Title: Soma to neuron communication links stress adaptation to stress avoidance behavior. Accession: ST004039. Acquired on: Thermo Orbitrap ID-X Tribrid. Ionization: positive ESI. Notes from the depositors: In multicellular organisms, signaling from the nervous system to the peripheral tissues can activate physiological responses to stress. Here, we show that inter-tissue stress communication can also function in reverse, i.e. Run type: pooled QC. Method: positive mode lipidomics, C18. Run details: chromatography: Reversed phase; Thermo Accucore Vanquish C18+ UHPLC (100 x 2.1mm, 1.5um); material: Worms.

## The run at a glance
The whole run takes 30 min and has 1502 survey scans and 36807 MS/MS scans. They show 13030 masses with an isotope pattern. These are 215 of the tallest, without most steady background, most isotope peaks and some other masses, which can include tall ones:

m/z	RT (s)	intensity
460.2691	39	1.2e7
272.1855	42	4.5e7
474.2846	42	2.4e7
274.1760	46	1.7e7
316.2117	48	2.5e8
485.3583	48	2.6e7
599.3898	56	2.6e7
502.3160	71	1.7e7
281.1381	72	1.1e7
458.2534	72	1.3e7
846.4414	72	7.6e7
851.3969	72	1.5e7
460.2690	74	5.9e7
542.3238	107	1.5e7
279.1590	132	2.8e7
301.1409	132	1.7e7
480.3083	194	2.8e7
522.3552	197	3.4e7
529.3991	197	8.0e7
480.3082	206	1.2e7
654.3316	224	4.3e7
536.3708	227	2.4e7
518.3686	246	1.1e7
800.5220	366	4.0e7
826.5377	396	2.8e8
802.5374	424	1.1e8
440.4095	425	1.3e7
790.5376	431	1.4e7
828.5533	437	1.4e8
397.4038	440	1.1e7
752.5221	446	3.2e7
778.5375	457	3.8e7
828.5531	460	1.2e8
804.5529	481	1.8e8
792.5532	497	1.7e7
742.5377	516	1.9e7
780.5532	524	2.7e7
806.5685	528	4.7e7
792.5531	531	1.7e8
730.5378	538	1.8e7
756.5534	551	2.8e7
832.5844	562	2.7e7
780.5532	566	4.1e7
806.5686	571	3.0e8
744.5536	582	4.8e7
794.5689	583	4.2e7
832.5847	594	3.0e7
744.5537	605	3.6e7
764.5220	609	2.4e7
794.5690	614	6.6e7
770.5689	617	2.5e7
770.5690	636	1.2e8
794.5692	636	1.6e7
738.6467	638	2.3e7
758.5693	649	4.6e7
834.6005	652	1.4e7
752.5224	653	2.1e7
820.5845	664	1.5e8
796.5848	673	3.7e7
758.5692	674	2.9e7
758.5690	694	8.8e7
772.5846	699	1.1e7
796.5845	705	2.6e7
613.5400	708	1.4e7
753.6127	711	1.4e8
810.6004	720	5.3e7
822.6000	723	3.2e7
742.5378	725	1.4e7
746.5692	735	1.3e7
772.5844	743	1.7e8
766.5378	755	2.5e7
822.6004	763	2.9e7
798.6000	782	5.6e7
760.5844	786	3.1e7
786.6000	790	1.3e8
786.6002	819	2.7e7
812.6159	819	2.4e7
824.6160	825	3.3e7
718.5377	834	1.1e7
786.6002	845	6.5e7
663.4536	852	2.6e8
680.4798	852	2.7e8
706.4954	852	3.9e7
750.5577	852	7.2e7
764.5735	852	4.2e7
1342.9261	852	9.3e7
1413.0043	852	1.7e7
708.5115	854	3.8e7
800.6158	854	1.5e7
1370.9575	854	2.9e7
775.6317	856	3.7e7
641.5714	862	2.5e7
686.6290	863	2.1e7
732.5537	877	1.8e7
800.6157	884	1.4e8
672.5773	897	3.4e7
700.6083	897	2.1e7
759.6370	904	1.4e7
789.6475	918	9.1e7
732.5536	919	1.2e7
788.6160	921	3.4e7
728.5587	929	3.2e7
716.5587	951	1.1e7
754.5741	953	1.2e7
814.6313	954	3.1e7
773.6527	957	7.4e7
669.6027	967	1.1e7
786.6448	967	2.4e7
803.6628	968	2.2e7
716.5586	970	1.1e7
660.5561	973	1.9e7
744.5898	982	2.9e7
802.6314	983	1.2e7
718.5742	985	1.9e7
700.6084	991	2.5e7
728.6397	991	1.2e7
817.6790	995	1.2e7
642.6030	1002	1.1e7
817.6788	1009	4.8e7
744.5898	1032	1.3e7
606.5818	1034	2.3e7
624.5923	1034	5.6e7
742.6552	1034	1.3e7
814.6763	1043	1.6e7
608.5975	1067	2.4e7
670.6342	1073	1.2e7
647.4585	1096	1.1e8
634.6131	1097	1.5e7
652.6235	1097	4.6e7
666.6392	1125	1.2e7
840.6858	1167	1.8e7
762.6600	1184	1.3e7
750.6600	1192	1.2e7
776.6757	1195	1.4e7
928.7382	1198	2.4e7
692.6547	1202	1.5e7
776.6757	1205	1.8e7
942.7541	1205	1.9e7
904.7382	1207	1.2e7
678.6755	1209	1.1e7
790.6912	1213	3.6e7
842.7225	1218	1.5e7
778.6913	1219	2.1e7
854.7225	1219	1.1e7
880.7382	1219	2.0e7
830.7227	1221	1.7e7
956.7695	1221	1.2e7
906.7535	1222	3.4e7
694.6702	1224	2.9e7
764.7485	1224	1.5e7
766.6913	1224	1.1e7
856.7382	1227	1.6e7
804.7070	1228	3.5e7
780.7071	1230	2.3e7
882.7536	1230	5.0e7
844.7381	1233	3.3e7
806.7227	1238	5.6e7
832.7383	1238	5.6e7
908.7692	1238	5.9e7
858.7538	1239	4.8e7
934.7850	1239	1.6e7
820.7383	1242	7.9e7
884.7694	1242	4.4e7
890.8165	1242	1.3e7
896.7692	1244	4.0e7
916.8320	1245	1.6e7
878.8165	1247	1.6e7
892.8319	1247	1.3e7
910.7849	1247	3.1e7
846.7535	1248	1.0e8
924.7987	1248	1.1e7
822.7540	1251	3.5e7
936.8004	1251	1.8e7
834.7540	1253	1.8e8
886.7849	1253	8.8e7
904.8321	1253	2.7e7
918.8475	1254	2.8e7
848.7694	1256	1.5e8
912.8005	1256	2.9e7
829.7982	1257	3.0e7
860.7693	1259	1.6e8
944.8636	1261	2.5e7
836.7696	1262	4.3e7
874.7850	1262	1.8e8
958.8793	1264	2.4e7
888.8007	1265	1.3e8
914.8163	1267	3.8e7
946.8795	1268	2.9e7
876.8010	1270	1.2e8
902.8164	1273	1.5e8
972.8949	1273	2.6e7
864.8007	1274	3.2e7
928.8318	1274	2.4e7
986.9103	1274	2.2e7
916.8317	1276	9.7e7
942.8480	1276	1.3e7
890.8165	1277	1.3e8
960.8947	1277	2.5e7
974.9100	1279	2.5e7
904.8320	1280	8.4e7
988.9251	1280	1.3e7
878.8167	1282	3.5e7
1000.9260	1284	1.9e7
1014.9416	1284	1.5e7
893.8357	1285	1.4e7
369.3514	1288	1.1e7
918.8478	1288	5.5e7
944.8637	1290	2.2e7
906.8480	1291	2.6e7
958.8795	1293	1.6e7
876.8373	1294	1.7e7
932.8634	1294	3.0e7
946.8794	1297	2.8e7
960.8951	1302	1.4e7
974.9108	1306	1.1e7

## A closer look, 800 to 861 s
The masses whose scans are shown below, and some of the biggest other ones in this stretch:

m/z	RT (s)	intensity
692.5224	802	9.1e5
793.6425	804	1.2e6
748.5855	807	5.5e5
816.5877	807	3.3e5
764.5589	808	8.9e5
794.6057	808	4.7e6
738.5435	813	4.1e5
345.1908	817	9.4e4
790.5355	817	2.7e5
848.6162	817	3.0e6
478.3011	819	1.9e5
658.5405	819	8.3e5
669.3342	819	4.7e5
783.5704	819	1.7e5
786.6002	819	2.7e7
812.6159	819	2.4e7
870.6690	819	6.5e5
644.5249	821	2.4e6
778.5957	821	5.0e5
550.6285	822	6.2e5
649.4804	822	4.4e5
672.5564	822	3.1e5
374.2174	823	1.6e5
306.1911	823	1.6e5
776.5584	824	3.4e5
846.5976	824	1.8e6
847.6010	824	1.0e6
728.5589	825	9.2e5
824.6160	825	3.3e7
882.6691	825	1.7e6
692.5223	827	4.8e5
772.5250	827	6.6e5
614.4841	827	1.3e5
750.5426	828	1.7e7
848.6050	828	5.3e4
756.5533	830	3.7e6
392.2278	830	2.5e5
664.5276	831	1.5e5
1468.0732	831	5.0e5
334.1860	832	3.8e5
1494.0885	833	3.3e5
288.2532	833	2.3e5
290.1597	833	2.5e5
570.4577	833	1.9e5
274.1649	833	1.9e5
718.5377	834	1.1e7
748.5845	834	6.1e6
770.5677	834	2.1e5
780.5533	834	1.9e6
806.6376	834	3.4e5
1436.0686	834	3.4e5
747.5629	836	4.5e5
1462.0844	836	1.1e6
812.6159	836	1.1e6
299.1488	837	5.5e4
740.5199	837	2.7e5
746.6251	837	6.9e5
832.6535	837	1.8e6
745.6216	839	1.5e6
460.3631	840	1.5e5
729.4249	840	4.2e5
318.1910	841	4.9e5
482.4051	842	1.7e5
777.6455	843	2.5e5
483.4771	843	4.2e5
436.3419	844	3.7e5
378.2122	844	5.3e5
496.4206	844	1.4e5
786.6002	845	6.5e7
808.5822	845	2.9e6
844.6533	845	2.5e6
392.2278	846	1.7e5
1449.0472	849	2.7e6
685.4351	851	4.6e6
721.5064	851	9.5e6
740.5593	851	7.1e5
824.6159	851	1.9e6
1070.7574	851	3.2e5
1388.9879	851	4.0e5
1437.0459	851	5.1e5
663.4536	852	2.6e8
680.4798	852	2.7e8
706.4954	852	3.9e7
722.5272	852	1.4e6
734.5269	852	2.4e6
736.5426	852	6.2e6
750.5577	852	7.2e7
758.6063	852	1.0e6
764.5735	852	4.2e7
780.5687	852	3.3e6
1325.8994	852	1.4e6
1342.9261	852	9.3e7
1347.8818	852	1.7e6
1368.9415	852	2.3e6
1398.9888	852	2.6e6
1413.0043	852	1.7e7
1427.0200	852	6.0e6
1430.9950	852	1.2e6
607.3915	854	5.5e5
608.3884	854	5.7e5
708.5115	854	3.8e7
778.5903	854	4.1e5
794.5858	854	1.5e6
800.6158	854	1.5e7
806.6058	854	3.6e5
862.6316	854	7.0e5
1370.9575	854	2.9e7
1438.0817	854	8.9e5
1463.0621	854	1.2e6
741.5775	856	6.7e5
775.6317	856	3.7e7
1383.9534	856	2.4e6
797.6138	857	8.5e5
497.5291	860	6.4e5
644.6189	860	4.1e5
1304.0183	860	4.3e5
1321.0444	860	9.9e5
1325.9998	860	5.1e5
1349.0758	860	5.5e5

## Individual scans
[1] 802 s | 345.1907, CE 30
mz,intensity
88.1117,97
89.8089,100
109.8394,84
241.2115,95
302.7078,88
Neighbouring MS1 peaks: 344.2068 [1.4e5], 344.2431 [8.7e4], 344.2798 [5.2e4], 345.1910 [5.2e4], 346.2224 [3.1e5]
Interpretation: Tentative composition C17H29O7+. This ion alone may not settle the call. Some main peaks are unassigned, so the spectrum may be mixed. The spectrum may be mixed.

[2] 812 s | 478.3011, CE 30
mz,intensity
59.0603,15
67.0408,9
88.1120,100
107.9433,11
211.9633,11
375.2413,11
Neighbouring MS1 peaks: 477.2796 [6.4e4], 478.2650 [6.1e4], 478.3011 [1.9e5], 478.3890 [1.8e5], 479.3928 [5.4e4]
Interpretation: By mass alone: 88.1120 C5H14N+, 59.0603 C2H7N2+. Formula: undetermined. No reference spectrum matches. The spectrum may be mixed.

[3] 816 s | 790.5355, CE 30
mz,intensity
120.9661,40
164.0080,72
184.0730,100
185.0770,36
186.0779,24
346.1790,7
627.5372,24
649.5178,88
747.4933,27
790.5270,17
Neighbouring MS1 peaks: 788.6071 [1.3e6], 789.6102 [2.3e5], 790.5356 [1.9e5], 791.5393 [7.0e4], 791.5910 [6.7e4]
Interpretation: Tentative composition C43H78NNaO8P+. This scan alone may not settle the call.
Assigned peaks:
- m/z 164.0080 C2H8NNaO4P+
- m/z 346.1790 C23H24NO2+
- m/z 649.5178 C39H72NO4P+•
- m/z 747.4933 C41H73NaO8P+ (loss of C2H5N)
- m/z 790.5270 precursor

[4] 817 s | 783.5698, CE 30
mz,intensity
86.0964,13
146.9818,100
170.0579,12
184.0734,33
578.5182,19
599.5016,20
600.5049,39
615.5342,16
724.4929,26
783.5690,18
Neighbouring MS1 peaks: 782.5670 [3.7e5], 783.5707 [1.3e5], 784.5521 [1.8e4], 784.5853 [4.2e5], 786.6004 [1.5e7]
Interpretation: Likely the lipid PC 34:1 (C42H82NO8P, [M+Na]+). The selected precursor is its M+1 isotope peak.

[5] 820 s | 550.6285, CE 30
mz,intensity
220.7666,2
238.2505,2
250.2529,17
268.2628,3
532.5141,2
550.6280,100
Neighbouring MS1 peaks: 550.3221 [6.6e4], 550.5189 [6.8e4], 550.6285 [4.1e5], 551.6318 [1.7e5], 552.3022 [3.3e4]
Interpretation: Tentative composition C38H80N+.

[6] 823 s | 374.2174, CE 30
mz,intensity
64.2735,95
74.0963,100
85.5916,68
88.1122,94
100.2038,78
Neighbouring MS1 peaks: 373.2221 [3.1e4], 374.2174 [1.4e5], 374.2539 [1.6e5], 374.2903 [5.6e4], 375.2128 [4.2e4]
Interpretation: Tentative composition C18H32NO7+. This scan alone may not settle the call. Some main peaks are unassigned, so the spectrum may be mixed. The spectrum may be mixed.

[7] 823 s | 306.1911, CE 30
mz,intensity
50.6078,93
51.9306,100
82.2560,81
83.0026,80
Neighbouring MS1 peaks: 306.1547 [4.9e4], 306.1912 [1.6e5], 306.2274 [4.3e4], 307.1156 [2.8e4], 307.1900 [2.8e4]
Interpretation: Tentative composition C14H28NO6+. This scan alone may not settle the call. Some main peaks are unassigned, so the spectrum may be mixed.

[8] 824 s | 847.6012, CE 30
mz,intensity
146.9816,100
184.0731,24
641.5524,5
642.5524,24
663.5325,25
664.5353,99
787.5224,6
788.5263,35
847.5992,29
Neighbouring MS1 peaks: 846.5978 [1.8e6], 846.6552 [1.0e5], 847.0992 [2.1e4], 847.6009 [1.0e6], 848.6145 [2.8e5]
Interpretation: The ion is C47H86NNaO8P+. The selected precursor is its M+1 isotope peak.

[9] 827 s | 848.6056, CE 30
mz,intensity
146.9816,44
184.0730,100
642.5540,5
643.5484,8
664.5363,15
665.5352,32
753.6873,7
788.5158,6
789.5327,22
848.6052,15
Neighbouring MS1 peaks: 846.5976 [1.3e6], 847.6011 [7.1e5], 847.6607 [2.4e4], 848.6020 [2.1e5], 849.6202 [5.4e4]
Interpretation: Tentative composition C47H86NNaO8P+. The selected precursor is its M+2 isotope peak.

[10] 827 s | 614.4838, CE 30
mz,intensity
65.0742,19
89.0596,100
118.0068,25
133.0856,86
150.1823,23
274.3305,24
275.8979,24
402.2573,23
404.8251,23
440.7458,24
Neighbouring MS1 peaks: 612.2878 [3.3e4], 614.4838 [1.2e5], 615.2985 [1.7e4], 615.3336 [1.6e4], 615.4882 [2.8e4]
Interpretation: Tentative composition C31H68NO10+.
Chance of each structure for C31H64O10 [M+NH4]+:
- CCCCCCCCCCCCCOCCOCCOCCOCCOCCOCCOCCOCCOCCO: 0.16
- other: 0.84
Assigned peaks:
- m/z 89.0596 C4H9O2+
- m/z 133.0856 C6H13O3+

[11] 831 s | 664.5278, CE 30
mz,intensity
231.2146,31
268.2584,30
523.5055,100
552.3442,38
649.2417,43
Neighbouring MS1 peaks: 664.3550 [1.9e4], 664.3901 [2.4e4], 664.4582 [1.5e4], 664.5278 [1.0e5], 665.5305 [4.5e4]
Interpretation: The ion is C36H75NO7P+. This scan alone may not settle the call.

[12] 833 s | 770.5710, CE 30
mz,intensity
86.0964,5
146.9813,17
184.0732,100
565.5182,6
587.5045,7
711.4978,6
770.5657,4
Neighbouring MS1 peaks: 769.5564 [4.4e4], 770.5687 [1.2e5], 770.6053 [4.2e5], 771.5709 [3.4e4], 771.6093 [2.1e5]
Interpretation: Likely formula C43H80NO8P ([M+H]+, ion C43H81NO8P+). Likely class: Glycerophospholipids. This scan alone may not settle the call. The spectrum may be mixed.
Assigned peaks:
- m/z 86.0964 C5H12N+
- m/z 184.0732 C5H15NO4P+
- m/z 565.5182 C36H69O4+
- m/z 770.5657 precursor

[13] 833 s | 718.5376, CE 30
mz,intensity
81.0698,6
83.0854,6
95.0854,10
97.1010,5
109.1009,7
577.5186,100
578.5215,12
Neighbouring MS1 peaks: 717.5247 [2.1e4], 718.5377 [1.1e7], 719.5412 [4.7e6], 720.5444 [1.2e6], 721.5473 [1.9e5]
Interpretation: phosphatidylethanolamine; PE 34:1; C39H76NO8P; [M+H]+. Sum composition; the individual chains are not resolved.
Assigned peaks:
- m/z 81.0698 C6H9+
- m/z 83.0854 C6H11+
- m/z 95.0854 C7H11+
- m/z 97.1010 C7H13+
- m/z 109.1009 C8H13+
- m/z 577.5186 C37H69O4+

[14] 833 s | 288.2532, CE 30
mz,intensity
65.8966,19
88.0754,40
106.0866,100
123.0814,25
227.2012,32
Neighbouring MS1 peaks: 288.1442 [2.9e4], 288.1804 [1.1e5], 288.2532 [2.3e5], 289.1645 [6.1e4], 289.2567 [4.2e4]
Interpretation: [M+H]+ of C16H33NO3: Lauryl diethanolamide, CCCCCCCCCCCC(=O)N(CCO)CCO, or an isomer much like it. Likely class: Fatty Acyls.
Chance of each structure for C16H33NO3 [M+H]+:
- Lauryl diethanolamide, CCCCCCCCCCCC(=O)N(CCO)CCO: 0.16
- other: 0.84
Assigned peaks:
- m/z 88.0754 C4H10NO+
- m/z 106.0866 C4H12NO2+

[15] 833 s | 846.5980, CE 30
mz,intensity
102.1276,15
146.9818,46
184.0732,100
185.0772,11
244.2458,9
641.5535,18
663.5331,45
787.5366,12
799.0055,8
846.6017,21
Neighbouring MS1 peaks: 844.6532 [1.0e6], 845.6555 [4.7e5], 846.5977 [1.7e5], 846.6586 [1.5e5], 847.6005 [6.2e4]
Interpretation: The ion is C47H86NNaO8P+. Likely class: Glycerophospholipids. This ion alone may not settle the call.
Assigned peaks:
- m/z 102.1276 C6H16N+
- m/z 146.9818 C2H5NaO4P+
- m/z 641.5535 C45H71NO+•
- m/z 663.5331 C44H71O4+
- m/z 846.6017 precursor

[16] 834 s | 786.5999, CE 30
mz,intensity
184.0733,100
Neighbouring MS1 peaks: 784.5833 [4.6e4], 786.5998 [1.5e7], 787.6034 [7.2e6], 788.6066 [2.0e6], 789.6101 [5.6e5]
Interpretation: The ion is C44H85NO8P+. Likely class: Glycerophospholipids.
Assigned peaks:
- m/z 184.0733 C5H15NO4P+

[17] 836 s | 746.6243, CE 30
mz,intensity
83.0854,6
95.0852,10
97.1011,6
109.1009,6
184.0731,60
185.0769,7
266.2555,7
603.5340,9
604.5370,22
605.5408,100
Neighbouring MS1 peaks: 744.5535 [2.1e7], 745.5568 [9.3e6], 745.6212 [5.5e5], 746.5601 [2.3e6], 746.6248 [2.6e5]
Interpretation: By mass alone: 109.1009 C8H13+, 97.1011 C7H13+, 95.0852 C7H11+, 83.0854 C6H11+. Formula: undetermined. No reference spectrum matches. The spectrum may be mixed.

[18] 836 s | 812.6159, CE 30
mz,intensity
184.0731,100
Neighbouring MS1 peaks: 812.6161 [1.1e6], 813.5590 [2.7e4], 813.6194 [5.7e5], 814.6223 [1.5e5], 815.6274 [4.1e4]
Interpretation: [M+H]+ of PC 38:3, C46H86NO8P.
Assigned peaks:
- m/z 184.0731 C5H15NO4P+

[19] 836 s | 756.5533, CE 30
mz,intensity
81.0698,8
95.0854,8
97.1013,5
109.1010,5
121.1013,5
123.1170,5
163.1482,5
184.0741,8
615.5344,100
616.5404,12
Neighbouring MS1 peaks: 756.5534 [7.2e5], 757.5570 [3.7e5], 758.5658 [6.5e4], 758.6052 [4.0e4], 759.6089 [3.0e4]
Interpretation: The ion is C42H79NO8P+. Likely class: Glycerophospholipids.
Assigned peaks:
- m/z 81.0698 C6H9+
- m/z 95.0854 C7H11+
- m/z 97.1013 C7H13+
- m/z 109.1010 C8H13+
- m/z 121.1013 C9H13+
- m/z 123.1170 C9H15+
- m/z 163.1482 C12H19+
- m/z 615.5344 C40H71O4+

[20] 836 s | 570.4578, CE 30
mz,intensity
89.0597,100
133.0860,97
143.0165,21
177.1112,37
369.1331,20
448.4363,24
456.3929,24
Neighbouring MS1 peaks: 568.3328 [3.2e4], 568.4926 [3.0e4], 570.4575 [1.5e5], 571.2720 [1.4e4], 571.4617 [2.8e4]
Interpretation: Likely formula C29H60O9 ([M+NH4]+, ion C29H64NO9+). Likely class: Organooxygen compounds.
Chance of each structure for C29H60O9 [M+NH4]+:
- CCCCCCCCCCCC(C)OCCOCCOCCOCCOCCOCCOCCOCCO: 0.26
- CCCCCCCCCCCCCOCCOCCOCCOCCOCCOCCOCCOCCO: 0.14
- CCCCCCCCCCC(CC)OCCOCCOCCOCCOCCOCCOCCOCCO (in silico): 0.04
- CCCCCCC(CCCCCC)OCCOCCOCCOCCOCCOCCOCCOCCO (in silico): 0.03
- other: 0.53
Assigned peaks:
- m/z 89.0597 C4H9O2+
- m/z 133.0860 C6H13O3+
- m/z 177.1112 C8H17O4+

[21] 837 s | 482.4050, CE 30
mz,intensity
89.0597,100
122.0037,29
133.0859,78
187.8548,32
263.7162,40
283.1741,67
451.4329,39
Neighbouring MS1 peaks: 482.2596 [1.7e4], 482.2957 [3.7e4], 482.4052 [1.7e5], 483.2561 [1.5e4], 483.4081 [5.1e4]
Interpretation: Likely formula C25H52O7 ([M+NH4]+, ion C25H56NO7+). Likely class: Organooxygen compounds.
Assigned peaks:
- m/z 283.1741 C12H27O7+

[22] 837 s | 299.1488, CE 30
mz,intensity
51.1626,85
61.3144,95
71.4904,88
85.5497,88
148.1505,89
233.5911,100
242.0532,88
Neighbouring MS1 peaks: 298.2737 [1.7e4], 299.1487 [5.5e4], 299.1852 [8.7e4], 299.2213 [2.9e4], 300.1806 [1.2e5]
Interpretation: Tentative composition C15H23O6+. This ion alone may not settle the call. Some main peaks are unassigned, so the spectrum may be mixed. The spectrum may be mixed.

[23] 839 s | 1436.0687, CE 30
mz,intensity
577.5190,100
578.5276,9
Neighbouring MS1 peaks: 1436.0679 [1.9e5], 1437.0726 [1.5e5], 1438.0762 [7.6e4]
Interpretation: Appears at about the same time as scan 13, and the two masses fit one molecule, C39H76NO8P, as [M+H]+ there and [2M+H]+ here. So this ion is probably C78H153N2O16P2+.

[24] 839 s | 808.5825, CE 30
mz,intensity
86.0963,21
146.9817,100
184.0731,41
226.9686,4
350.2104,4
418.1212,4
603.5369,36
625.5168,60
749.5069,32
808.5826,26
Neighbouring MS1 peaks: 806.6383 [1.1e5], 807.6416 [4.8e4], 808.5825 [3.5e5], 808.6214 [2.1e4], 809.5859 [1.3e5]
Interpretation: Likely formula C44H84NO8P ([M+Na]+, ion C44H84NNaO8P+). Likely class: Glycerophospholipids.
Assigned peaks:
- m/z 86.0963 C5H12N+
- m/z 146.9817 C2H5NaO4P+
- m/z 350.2104 C23H28NO2+
- m/z 603.5369 C42H69NO+•
- m/z 749.5069 C41H75NaO8P+ (loss of C3H9N)
- m/z 808.5826 precursor

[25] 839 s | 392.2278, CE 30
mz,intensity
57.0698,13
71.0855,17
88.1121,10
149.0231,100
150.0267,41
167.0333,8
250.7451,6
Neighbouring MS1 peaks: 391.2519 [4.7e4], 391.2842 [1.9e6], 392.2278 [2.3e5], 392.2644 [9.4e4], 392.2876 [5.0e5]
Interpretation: Tentative composition C18H34NO8+. The call may need more than this one scan. The spectrum may be mixed.
Assigned peaks:
- m/z 57.0698 C4H9+
- m/z 71.0855 C5H11+
- m/z 149.0231 C8H5O3+
- m/z 167.0333 C8H7O4+

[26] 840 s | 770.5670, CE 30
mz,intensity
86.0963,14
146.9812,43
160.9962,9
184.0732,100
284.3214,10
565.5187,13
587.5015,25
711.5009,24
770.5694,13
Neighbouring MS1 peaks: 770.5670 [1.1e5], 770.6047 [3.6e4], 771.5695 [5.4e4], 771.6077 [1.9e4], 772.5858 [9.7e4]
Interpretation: Likely formula C43H80NO8P ([M+H]+, ion C43H81NO8P+). Likely class: Glycerophospholipids. This scan alone may not settle the call.
Assigned peaks:
- m/z 86.0963 C5H12N+
- m/z 184.0732 C5H15NO4P+
- m/z 565.5187 C36H69O4+
- m/z 587.5015 C38H67O4+
- m/z 770.5694 precursor

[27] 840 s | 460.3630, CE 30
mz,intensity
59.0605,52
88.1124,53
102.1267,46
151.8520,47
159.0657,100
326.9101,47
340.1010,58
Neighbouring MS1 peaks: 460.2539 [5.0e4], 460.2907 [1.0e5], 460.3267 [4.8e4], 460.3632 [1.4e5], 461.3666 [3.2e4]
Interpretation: The ion is C25H50NO6+. This scan alone may not settle the call. Some main peaks are unassigned, so the spectrum may be mixed. The spectrum may be mixed.

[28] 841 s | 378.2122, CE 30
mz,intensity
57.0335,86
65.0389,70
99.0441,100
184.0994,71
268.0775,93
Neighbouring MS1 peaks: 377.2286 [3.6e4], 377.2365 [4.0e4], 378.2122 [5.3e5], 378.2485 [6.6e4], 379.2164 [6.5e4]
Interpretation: Likely formula C17H28O8 ([M+NH4]+, ion C17H32NO8+). This scan alone may not settle the call.
Chance of each structure for C17H28O8 [M+NH4]+:
- C(OCC(COCC1CO1)(COCC1CO1)COCC1CO1)C1CO1: 0.34
- CCC(=O)OCC(COC(=O)CC)(COC(=O)CC)COC(=O)CC: 0.05
- other: 0.61
Assigned peaks:
- m/z 57.0335 C3H5O+
- m/z 65.0389 C5H5+
- m/z 99.0441 C5H7O2+

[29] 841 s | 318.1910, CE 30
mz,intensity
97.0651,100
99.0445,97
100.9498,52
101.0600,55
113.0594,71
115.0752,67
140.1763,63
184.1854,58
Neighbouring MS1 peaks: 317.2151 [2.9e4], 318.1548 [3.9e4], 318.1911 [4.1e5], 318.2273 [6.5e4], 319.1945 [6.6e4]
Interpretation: Tentative composition C15H28NO6+.
Assigned peaks:
- m/z 97.0651 C6H9O+
- m/z 99.0445 C5H7O2+
- m/z 101.0600 C5H9O2+
- m/z 113.0594 C6H9O2+
- m/z 115.0752 C6H11O2+

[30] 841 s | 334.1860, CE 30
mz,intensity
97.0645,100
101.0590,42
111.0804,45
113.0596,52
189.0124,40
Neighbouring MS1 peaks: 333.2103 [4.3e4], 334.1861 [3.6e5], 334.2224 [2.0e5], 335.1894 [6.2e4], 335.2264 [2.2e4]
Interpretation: Tentative composition C15H28NO7+. This scan alone may not settle the call.
Assigned peaks:
- m/z 97.0645 C6H9O+
- m/z 101.0590 C5H9O2+
- m/z 111.0804 C7H11O+
- m/z 113.0596 C6H9O2+

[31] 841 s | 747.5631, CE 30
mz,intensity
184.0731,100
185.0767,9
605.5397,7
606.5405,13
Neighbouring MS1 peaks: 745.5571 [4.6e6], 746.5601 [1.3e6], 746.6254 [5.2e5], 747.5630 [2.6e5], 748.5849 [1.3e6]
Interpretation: Tentative composition C40H80N2O8P+. This ion alone may not settle the call.
Assigned peaks:
- m/z 184.0731 C5H15NO4P+

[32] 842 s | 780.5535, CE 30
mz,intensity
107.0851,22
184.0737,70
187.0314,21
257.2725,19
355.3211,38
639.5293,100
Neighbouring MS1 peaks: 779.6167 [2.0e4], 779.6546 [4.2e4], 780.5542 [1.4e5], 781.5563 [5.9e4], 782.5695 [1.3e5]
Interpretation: The ion is C44H79NO8P+.

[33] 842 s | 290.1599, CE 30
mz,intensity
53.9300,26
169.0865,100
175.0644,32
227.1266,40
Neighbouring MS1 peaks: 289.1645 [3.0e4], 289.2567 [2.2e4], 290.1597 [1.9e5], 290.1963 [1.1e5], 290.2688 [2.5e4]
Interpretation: Tentative composition C13H24NO6+. This scan alone may not settle the call.
Assigned peaks:
- m/z 169.0865 C9H13O3+
- m/z 227.1266 C12H19O4+ (loss of CH5NO2)

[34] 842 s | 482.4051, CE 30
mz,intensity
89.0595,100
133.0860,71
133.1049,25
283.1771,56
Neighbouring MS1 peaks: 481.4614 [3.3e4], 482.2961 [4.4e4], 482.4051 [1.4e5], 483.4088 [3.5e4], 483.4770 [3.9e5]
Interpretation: Likely formula C25H52O7 ([M+NH4]+, ion C25H56NO7+). Likely class: Organooxygen compounds. This scan alone may not settle the call.
Chance of each structure for C25H52O7 [M+NH4]+:
- CCCCCCCCCCCCCOCCOCCOCCOCCOCCOCCO: 0.25
- CCCCCCCCCCCC(C)OCCOCCOCCOCCOCCOCCO (in silico): 0.05
- other: 0.70

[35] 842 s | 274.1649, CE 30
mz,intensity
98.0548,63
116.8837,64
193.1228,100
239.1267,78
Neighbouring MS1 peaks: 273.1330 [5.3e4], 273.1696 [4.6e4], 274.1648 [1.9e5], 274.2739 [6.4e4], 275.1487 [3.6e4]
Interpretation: Tentative composition C13H24NO5+. This scan alone may not settle the call.
Assigned peaks:
- m/z 193.1228 C12H17O2+
- m/z 239.1267 C13H19O4+ (loss of H2O + NH3)

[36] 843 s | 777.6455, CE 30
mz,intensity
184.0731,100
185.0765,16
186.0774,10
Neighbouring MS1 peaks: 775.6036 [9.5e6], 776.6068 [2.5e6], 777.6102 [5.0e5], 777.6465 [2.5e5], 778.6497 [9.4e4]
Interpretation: Likely the lipid PC O-35:1 (C43H86NO7P, [M+NH4]+). The spectrum may be mixed.
Assigned peaks:
- m/z 184.0731 C5H15NO4P+

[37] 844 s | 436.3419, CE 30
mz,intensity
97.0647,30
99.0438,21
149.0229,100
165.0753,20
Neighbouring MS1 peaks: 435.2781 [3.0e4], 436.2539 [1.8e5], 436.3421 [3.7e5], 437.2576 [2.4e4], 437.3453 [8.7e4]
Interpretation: Tentative composition C26H46NO4+. Likely class: Benzene and substituted derivatives.
Assigned peaks:
- m/z 97.0647 C6H9O+
- m/z 99.0438 C5H7O2+
- m/z 149.0229 C8H5O3+

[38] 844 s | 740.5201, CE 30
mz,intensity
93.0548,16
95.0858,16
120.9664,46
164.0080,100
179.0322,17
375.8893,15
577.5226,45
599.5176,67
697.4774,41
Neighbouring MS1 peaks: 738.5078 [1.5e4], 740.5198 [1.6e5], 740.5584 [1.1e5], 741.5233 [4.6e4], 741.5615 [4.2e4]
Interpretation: Likely formula C39H76NO8P ([M+Na]+, ion C39H76NNaO8P+). Likely class: Glycerophospholipids.
Assigned peaks:
- m/z 93.0548 C3H9O3+
- m/z 95.0858 C7H11+
- m/z 164.0080 C2H8NNaO4P+
- m/z 697.4774 C37H71NaO8P+ (loss of C2H5N)

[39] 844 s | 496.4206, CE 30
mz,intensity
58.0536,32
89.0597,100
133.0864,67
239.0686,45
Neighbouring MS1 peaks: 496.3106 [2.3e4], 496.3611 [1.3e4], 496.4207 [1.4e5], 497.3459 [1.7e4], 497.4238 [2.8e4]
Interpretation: Likely formula C26H54O7 ([M+NH4]+, ion C26H58NO7+). This scan alone may not settle the call.
Chance of each structure for C26H54O7 [M+NH4]+:
- 3,6,9,12,15,18-Hexaoxadotriacontan-1-ol, CCCCCCCCCCCCCCOCCOCCOCCOCCOCCOCCO: 0.34
- other: 0.66

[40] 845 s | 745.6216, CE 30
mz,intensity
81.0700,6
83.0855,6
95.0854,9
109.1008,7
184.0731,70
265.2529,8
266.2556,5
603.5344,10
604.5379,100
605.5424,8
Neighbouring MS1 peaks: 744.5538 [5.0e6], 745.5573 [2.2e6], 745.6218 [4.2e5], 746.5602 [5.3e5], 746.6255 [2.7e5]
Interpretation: Tentative composition C42H86N2O6P+. The spectrum may be mixed.

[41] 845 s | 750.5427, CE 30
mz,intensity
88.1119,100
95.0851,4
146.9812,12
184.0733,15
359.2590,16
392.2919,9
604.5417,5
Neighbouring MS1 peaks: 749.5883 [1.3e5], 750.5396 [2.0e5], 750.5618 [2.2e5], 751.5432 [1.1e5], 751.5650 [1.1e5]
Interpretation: Tentative composition C43H77NO7P+. The spectrum may be mixed.
Assigned peaks:
- m/z 88.1119 C5H14N+
- m/z 95.0851 C7H11+
- m/z 184.0733 C5H15NO4P+
- m/z 392.2919 C20H43NO4P+

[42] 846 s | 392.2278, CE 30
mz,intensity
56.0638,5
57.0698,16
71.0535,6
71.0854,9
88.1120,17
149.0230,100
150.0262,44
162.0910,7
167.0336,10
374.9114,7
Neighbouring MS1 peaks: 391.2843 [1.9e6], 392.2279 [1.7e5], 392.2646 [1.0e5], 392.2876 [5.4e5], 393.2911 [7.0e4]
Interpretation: Tentative composition C18H34NO8+. The call may need more than this one scan. The spectrum may be mixed.
Assigned peaks:
- m/z 57.0698 C4H9+
- m/z 71.0854 C5H11+
- m/z 149.0230 C8H5O3+
- m/z 162.0910 C10H12NO+
- m/z 167.0336 C8H7O4+

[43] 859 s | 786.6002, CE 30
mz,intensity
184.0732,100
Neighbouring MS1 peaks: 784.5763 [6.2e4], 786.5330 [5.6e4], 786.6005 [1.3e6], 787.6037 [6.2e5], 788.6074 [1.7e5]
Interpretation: phosphatidylcholine; PC 36:2; C44H84NO8P; [M+H]+.
Assigned peaks:
- m/z 184.0732 C5H15NO4P+

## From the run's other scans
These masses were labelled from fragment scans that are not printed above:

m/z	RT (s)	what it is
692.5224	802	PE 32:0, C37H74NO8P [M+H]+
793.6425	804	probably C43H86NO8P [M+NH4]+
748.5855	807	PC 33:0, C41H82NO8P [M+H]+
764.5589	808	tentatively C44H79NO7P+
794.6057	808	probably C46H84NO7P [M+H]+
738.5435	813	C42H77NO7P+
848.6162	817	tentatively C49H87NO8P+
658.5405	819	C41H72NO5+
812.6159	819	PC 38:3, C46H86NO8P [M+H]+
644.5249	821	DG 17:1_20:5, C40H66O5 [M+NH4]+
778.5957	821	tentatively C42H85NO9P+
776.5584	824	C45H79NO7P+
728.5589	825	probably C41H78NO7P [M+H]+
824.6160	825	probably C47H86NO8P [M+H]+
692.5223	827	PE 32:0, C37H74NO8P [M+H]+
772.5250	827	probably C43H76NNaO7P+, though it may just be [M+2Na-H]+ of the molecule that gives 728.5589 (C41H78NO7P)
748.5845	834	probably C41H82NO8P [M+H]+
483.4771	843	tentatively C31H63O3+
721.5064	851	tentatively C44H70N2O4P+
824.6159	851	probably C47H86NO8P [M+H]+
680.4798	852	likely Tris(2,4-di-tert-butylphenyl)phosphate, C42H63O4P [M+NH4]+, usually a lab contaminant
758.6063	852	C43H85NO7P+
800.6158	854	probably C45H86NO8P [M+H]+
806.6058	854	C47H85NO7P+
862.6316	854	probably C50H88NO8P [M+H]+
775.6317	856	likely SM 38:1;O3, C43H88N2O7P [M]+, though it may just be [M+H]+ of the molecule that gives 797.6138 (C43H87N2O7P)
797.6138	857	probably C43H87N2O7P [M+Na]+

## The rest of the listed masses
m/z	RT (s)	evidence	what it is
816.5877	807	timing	probably [M+Na]+ of the molecule that gives 794.6057 (C46H84NO7P)
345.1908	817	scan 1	tentatively C17H29O7+ (the spectrum may be mixed)
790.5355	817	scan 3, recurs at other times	tentatively C43H78NNaO8P+ (perhaps background, or a peak's tail)
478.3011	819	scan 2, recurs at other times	unassigned (perhaps background, or a peak's tail)
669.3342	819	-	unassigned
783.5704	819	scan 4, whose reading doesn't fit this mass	unassigned
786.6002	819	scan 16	C44H85NO8P+
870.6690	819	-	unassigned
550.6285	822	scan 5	tentatively C38H80N+
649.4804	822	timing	probably [M+Na]+ of the molecule that gives 644.5249 (DG 17:1_20:5)
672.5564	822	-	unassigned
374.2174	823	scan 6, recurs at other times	tentatively C18H32NO7+ (the spectrum may be mixed) (perhaps background, or a peak's tail)
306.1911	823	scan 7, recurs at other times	tentatively C14H28NO6+ (the spectrum may be mixed) (perhaps background, or a peak's tail)
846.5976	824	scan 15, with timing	probably [M+Na]+ of the molecule that gives 824.6160 (C47H86NO8P)
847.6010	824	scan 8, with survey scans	probably an isotope peak of 846.5976
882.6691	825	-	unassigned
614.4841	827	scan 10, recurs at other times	tentatively C31H68NO10+ (perhaps background, or a peak's tail)
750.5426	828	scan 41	tentatively C43H77NO7P+ (the spectrum may be mixed)
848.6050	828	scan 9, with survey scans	probably an isotope peak of 846.5976
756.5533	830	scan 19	C42H79NO8P+
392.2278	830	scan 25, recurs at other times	tentatively C18H34NO8+ (the spectrum may be mixed) (perhaps background, or a peak's tail)
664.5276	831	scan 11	probably C36H75NO7P+
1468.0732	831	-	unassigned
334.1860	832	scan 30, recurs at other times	tentatively C15H28NO7+ (perhaps background, or a peak's tail)
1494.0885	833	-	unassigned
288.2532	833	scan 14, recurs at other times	Lauryl diethanolamide or an isomer, C16H33NO3 [M+H]+, usually a lab contaminant (perhaps background, or a peak's tail)
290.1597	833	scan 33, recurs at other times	tentatively C13H24NO6+ (perhaps background, or a peak's tail)
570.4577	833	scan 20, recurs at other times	probably C29H60O9 [M+NH4]+ (perhaps background, or a peak's tail)
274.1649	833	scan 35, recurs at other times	tentatively C13H24NO5+ (perhaps background, or a peak's tail)
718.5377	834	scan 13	PE 34:1, C39H76NO8P [M+H]+
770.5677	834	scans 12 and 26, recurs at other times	probably C43H80NO8P [M+H]+ (the spectrum may be mixed) (perhaps background, or a peak's tail)
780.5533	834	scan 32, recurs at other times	probably C44H79NO8P+ (perhaps background, or a peak's tail)
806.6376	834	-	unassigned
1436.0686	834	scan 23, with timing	probably [2M+H]+ of the molecule that gives 718.5377 (PE 34:1)
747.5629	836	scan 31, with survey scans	probably an isotope peak of 744.5535, and not the ion that its scan alone suggests
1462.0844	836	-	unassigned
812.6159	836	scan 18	PC 38:3, C46H86NO8P [M+H]+
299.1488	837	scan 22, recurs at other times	tentatively C15H23O6+ (the spectrum may be mixed) (perhaps background, or a peak's tail)
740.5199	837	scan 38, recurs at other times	probably C39H76NO8P [M+Na]+ (perhaps background, or a peak's tail)
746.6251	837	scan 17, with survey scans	probably an isotope peak of 745.6216
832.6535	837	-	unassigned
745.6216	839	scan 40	tentatively C42H86N2O6P+ (the spectrum may be mixed)
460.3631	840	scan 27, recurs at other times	probably C25H50NO6+ (the spectrum may be mixed) (perhaps background, or a peak's tail)
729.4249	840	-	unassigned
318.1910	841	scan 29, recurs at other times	tentatively C15H28NO6+ (perhaps background, or a peak's tail)
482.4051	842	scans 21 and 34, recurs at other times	probably C25H52O7 [M+NH4]+ (perhaps background, or a peak's tail)
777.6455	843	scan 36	likely PC O-35:1, C43H86NO7P [M+NH4]+ (the spectrum may be mixed)
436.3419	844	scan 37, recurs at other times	tentatively C26H46NO4+ (perhaps background, or a peak's tail)
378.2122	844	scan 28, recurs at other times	probably C17H28O8 [M+NH4]+ (perhaps background, or a peak's tail)
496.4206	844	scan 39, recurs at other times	probably C26H54O7 [M+NH4]+ (perhaps background, or a peak's tail)
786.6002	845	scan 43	PC 36:2, C44H84NO8P [M+H]+
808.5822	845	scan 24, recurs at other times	probably C44H84NO8P [M+Na]+ (perhaps background, or a peak's tail)
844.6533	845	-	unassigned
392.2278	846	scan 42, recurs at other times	tentatively C18H34NO8+ (the spectrum may be mixed) (perhaps background, or a peak's tail)
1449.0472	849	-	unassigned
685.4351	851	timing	probably [M+Na]+ of the molecule that gives 680.4798 (likely Tris(2,4-di-tert-butylphenyl)phosphate), usually a lab contaminant
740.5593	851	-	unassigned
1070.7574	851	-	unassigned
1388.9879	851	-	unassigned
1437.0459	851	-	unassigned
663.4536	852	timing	probably [M+H]+ of the molecule that gives 680.4798 (likely Tris(2,4-di-tert-butylphenyl)phosphate), usually a lab contaminant
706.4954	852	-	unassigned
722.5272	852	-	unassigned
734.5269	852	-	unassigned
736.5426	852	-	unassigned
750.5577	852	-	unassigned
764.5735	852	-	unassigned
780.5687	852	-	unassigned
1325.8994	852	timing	probably [2M+H]+ of the molecule that gives 680.4798 (likely Tris(2,4-di-tert-butylphenyl)phosphate), usually a lab contaminant
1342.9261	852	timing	probably [2M+NH4]+ of the molecule that gives 680.4798 (likely Tris(2,4-di-tert-butylphenyl)phosphate), usually a lab contaminant
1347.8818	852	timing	probably [2M+Na]+ of the molecule that gives 680.4798 (likely Tris(2,4-di-tert-butylphenyl)phosphate), usually a lab contaminant
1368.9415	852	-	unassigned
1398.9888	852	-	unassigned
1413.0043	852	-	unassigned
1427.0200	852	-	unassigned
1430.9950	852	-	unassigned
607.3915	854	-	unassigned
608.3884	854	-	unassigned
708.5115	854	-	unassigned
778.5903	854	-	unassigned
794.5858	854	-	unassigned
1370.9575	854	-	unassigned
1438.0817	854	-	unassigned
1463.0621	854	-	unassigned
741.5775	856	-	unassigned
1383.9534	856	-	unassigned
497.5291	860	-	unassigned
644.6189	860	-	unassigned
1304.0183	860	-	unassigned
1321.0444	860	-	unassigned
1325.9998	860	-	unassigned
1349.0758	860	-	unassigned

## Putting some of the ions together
- At 808 s, 2 masses probably come from one molecule, C46H84NO7P: 794.6057 [M+H]+ and 816.5877 [M+Na]+.
- At 821 s, 2 masses probably come from one molecule, DG 17:1_20:5 (C40H66O5): 644.5249 [M+NH4]+ and 649.4804 [M+Na]+.
- At 825 s, 2 masses probably come from one molecule, C47H86NO8P: 824.6160 [M+H]+ and 846.5976 [M+Na]+.
- At 834 s, 2 masses probably come from one molecule, PE 34:1 (C39H76NO8P): 718.5377 [M+H]+ and 1436.0686 [2M+H]+.
- At 852 s, 6 masses probably come from one molecule, likely Tris(2,4-di-tert-butylphenyl)phosphate (C42H63O4P), usually a lab contaminant: 680.4798 [M+NH4]+, 663.4536 [M+H]+, 685.4351 [M+Na]+, 1325.8994 [2M+H]+, 1347.8818 [2M+Na]+ and 1342.9261 [2M+NH4]+.